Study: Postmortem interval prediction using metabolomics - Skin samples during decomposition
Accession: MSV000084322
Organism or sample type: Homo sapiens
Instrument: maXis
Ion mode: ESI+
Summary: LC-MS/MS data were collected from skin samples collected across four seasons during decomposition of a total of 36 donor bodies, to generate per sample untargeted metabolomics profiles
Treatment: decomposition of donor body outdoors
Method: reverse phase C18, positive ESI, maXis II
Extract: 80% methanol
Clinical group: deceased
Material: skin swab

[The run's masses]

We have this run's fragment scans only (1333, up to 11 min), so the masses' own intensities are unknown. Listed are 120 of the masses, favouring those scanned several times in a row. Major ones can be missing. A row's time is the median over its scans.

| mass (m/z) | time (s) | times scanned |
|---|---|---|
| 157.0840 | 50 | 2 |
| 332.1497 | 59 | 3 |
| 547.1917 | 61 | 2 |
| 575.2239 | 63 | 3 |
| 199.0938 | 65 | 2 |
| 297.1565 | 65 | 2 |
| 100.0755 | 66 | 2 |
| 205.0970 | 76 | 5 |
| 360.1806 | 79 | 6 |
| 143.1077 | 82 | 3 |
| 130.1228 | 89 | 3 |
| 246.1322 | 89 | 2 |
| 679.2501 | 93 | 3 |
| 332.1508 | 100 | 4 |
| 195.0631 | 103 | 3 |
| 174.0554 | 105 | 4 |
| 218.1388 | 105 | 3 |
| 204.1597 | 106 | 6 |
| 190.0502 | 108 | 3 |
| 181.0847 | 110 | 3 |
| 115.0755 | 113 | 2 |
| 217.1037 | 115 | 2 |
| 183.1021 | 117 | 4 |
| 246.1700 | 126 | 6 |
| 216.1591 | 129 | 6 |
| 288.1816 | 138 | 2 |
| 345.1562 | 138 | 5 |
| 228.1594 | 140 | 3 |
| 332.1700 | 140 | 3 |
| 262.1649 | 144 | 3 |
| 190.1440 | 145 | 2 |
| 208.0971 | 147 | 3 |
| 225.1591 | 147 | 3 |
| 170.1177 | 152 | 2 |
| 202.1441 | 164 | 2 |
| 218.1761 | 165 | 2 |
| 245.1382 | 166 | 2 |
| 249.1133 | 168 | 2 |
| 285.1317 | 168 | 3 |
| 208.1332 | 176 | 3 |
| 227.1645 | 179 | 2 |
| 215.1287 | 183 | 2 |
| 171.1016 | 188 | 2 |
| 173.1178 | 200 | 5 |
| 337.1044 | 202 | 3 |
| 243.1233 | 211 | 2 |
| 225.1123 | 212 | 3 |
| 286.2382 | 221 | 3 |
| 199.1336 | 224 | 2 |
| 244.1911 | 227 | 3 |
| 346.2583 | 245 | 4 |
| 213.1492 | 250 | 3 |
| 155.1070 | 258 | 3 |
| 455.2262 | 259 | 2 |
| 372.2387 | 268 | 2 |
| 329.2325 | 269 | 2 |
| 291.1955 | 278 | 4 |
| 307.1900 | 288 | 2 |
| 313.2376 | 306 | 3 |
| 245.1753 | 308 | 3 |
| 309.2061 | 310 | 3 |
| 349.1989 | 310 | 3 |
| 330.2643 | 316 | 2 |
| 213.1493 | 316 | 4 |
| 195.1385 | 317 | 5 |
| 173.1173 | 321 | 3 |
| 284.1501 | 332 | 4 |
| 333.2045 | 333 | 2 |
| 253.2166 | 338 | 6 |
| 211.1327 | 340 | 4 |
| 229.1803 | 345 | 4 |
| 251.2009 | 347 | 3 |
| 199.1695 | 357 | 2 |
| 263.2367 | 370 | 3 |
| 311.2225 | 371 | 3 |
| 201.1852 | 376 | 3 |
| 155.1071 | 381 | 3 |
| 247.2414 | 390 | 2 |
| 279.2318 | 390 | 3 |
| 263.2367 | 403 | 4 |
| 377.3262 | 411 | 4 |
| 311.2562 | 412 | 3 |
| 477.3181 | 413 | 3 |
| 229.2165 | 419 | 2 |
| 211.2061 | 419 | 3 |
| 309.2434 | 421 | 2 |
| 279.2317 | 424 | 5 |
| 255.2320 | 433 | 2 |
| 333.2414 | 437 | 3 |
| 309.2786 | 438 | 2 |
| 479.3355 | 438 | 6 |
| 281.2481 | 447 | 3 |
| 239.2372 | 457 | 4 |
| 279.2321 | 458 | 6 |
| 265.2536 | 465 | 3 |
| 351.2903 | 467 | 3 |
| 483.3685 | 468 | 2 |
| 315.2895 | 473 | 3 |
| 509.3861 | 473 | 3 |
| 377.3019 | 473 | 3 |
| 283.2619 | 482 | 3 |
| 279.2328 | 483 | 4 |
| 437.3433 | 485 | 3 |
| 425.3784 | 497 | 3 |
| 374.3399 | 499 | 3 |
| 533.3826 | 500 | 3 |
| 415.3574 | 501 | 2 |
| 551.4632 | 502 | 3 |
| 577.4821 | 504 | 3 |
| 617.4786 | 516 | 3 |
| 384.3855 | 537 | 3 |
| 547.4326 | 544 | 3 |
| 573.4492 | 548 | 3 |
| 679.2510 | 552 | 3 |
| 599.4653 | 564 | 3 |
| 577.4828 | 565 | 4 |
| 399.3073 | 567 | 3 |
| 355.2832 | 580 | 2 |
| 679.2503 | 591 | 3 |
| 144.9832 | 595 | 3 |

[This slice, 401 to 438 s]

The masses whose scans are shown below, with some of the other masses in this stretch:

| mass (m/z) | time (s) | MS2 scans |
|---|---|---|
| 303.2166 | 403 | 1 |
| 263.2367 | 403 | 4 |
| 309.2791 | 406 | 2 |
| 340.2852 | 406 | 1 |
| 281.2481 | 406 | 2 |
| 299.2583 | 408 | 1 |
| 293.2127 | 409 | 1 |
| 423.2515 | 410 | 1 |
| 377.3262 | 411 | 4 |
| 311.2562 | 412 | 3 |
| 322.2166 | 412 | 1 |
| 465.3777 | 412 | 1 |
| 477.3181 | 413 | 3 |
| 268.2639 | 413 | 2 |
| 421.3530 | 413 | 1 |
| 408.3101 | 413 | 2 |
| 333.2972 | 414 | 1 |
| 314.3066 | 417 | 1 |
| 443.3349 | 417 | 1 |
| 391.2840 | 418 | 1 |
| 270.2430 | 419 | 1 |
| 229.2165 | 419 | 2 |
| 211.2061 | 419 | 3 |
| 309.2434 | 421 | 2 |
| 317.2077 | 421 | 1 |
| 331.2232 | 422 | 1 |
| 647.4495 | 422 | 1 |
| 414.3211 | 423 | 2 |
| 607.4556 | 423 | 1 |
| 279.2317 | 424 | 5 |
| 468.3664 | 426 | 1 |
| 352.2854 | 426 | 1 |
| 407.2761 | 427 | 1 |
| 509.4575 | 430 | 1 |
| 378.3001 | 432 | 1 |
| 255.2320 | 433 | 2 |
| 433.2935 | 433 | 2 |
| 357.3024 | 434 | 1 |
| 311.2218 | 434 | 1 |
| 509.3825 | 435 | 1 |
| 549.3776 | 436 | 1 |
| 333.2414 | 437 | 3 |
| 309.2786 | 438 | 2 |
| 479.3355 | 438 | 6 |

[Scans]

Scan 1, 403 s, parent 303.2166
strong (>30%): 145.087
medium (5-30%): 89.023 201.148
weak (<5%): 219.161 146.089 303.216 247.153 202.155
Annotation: Likely formula C16H30O5 ([M+H]+, ion C16H31O5+). Likely class: Fatty Acyls.
Peak formulas, by exact mass:
  89.023 C3H5O3+
  145.087 C7H13O3+
  201.148 C11H21O3+
  219.161 C11H23O4+
  303.216 C16H31O5+ precursor
Structure candidates for C16H30O5 [M+H]+, most likely first:
  dibutyl 2-butoxybutanedioate, CCCCOC(=O)CC(OCCCC)C(=O)OCCCC, p=0.50
  bis(2-methylpropyl) 2-(2-methylpropoxy)butanedioate, CC(C)COC(=O)CC(OCC(C)C)C(=O)OCC(C)C, p=0.15
  not listed, p=0.35

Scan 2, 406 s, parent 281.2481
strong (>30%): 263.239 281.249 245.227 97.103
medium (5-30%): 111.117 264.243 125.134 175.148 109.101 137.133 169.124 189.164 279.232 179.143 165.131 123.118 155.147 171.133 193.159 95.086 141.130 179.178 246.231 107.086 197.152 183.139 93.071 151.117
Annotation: Composition C18H33O2+; not identified further. Likely class: Fatty Acyls.
Peak formulas, by exact mass:
  93.071 C7H9+
  95.086 C7H11+
  97.103 C7H13+
  107.086 C8H11+
  109.101 C8H13+
  111.117 C8H15+
  123.118 C9H15+
  125.134 C9H17+
  137.133 C10H17+
  169.124 C10H17O2+
  179.143 C12H19O+
  179.178 C13H23+
  183.139 C11H19O2+
  193.159 C13H21O+
  197.152 C12H21O2+
  245.227 C18H29+
  263.239 C18H31O+
  281.249 C18H33O2+ precursor

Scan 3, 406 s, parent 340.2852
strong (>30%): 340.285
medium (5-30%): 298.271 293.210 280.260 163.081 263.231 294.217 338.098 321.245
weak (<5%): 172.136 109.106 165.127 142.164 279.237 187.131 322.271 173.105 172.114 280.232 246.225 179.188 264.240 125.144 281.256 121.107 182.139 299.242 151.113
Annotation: Ion formula probably C20H38NO3+.

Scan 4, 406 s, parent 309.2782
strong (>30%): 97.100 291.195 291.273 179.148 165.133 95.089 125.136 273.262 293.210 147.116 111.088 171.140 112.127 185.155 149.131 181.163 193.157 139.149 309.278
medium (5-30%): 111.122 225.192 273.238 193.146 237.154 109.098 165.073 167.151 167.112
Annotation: Composition C20H37O2+; not identified further. Some main peaks are unassigned, so the spectrum may be mixed.

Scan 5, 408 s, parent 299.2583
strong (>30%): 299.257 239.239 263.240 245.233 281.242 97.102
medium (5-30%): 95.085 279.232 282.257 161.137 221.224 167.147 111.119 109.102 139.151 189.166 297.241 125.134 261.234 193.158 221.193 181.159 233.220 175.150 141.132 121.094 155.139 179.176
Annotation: Ion formula probably C18H35O3+.

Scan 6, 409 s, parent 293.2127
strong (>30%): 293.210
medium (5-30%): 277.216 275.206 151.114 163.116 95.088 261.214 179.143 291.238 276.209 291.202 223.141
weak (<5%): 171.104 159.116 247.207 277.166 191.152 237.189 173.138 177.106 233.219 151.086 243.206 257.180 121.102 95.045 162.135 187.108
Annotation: Composition C18H29O3+; not identified further. A better scan would help confirm this.

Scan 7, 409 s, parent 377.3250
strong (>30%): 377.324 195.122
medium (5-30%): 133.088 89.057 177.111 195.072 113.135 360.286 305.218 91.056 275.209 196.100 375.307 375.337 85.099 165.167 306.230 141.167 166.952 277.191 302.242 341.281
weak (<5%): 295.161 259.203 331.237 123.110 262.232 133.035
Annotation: Ion formula probably C21H45O5+.
Peak formulas, by exact mass:
  91.056 C7H7+
  195.122 C8H19O5+
  377.324 C21H45O5+ precursor
Structure candidates for C21H44O5 [M+H]+, most likely first:
  2-[2-[2-(2-tridecoxyethoxy)ethoxy]ethoxy]ethanol, CCCCCCCCCCCCCOCCOCCOCCOCCO, p=0.38
  not listed, p=0.62

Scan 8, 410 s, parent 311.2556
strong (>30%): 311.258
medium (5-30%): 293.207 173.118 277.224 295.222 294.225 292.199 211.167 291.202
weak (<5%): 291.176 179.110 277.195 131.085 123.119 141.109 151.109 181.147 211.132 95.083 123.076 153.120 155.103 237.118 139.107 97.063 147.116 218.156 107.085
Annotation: Ion formula probably C19H35O3+. A better scan would help confirm this.

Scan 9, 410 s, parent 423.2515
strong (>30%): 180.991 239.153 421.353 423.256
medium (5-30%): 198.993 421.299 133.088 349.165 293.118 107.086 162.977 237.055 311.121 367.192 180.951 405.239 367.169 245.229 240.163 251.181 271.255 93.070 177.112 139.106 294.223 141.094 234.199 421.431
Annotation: Ion formula probably C20H40O7P+.

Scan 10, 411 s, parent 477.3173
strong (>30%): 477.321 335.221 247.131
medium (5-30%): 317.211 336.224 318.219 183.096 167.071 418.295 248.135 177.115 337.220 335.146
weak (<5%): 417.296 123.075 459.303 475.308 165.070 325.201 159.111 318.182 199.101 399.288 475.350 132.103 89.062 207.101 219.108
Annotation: Candidate ion formulas, none certain: C23H45N2O8+ 0.24.

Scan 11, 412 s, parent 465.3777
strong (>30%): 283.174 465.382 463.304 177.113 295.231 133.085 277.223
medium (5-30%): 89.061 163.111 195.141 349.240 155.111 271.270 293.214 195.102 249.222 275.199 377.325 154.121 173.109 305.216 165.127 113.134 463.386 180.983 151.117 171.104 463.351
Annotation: Ion formula probably C25H53O7+. A better scan would help confirm this.

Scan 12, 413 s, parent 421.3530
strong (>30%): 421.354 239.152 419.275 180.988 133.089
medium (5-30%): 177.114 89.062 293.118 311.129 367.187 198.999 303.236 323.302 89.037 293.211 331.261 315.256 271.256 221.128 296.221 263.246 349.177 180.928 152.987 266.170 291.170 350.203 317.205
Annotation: Ion formula probably C23H49O6+. A better scan would help confirm this.

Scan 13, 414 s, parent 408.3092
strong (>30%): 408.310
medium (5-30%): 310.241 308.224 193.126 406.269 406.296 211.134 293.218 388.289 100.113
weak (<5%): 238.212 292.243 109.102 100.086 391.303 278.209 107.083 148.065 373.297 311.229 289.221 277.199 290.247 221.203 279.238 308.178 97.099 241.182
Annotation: Small ions: 109.102 C8H13+, 100.113 C6H14N+.

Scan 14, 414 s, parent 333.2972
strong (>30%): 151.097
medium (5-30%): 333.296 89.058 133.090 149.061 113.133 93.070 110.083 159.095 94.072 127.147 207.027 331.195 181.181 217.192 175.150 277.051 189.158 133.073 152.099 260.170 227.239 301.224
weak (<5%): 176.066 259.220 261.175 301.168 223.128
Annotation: Ion formula probably C19H41O4+.
Peak formulas, by exact mass:
  93.070 C7H9+
  113.133 C8H17+
  127.147 C9H19+
  151.097 C6H15O4+
  175.150 C13H19+
  227.239 C15H31O+
Structure candidates for C19H40O4 [M+H]+, most likely first:
  2-[2-(2-tridecoxyethoxy)ethoxy]ethanol, CCCCCCCCCCCCCOCCOCCOCCO, p=0.45
  not listed, p=0.55

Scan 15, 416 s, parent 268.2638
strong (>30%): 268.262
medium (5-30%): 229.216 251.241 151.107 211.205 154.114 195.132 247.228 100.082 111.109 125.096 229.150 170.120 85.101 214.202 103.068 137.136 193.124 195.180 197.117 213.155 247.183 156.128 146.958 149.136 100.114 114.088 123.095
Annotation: Ion formula probably C17H34NO+. A better scan would help confirm this.

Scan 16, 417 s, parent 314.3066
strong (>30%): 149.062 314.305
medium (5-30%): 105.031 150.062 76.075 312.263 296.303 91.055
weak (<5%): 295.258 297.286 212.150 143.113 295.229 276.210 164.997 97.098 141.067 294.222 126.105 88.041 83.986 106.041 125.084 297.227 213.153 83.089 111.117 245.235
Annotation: Ion formula probably C19H40NO2+. A better scan would help confirm this. Some main peaks are unassigned, so the spectrum may be mixed.

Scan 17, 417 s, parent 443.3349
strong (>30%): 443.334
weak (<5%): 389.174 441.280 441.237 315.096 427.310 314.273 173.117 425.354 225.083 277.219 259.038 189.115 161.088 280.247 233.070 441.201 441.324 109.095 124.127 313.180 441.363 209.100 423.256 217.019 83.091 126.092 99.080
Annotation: Ion formula probably C23H48NaO6+. This ion alone may not settle the call.

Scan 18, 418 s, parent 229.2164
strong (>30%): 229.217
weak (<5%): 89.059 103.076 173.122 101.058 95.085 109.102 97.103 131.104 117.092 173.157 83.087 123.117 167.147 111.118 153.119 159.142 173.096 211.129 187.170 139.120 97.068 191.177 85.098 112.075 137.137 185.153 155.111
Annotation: Composition C14H29O2+; not identified further.

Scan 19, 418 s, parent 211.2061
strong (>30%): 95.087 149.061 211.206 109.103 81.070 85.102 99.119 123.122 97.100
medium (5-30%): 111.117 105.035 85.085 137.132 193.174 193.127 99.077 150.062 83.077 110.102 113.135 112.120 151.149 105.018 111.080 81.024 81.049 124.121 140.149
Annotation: Composition C14H27O+; not identified further.
Peak formulas, by exact mass:
  81.070 C6H9+
  85.102 C6H13+
  95.087 C7H11+
  97.100 C7H13+
  99.119 C7H15+
  109.103 C8H13+
  111.080 C7H11O+
  111.117 C8H15+
  137.132 C10H17+
  151.149 C11H19+
  211.206 C14H27O+ precursor

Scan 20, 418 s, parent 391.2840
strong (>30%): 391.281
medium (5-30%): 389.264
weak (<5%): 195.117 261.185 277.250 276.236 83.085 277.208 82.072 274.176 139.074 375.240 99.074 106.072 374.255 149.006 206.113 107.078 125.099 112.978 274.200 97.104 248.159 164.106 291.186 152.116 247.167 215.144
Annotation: Small ions: 83.085 C6H11+.

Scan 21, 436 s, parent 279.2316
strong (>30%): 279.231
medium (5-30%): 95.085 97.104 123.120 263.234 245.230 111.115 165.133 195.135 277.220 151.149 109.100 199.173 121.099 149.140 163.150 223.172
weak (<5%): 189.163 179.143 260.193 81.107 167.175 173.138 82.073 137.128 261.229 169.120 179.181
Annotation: Ion formula probably C18H31O2+.

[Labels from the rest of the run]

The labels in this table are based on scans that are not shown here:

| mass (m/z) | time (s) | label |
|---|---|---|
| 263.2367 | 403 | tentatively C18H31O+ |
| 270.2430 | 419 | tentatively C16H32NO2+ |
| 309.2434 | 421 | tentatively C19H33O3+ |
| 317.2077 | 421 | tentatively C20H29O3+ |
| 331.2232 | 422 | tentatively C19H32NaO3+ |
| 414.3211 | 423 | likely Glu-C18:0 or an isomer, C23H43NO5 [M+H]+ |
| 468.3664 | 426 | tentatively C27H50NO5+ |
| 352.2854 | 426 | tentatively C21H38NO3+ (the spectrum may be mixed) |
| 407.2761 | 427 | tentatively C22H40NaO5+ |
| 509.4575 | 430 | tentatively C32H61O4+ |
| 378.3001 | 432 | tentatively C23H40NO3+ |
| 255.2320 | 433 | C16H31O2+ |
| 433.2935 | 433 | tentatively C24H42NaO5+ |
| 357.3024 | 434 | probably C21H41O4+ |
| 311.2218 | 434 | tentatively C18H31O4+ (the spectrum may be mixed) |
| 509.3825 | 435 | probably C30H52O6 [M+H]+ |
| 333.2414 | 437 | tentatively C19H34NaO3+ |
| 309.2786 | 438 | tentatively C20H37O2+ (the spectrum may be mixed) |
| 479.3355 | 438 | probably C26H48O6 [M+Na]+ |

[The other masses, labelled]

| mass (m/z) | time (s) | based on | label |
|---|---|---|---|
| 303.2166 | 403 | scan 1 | probably C16H30O5 [M+H]+ |
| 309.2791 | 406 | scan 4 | probably C20H37O2+ (the spectrum may be mixed) |
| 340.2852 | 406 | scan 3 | tentatively C20H38NO3+ |
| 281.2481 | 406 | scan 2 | C18H33O2+ |
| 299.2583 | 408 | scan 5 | tentatively C18H35O3+ |
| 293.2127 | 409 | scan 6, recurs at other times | probably C18H29O3+ (perhaps background, or a peak's tail) |
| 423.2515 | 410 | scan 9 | tentatively C20H40O7P+ |
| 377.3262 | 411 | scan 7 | tentatively C21H45O5+ |
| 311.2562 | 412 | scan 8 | tentatively C19H35O3+ |
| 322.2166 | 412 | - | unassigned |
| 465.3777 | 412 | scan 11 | tentatively C25H53O7+ |
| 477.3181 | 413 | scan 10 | unassigned |
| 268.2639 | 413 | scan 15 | tentatively C17H34NO+ |
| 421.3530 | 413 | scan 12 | tentatively C23H49O6+ |
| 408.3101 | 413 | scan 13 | unassigned |
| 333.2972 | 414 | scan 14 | tentatively C19H41O4+ |
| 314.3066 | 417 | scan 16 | tentatively C19H40NO2+ (the spectrum may be mixed) |
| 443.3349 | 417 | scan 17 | tentatively C23H48NaO6+ |
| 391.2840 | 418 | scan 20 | unassigned |
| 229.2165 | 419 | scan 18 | probably C14H29O2+ |
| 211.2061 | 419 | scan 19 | C14H27O+ |
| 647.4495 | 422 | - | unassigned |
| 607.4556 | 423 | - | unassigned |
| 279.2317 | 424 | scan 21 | tentatively C18H31O2+ |
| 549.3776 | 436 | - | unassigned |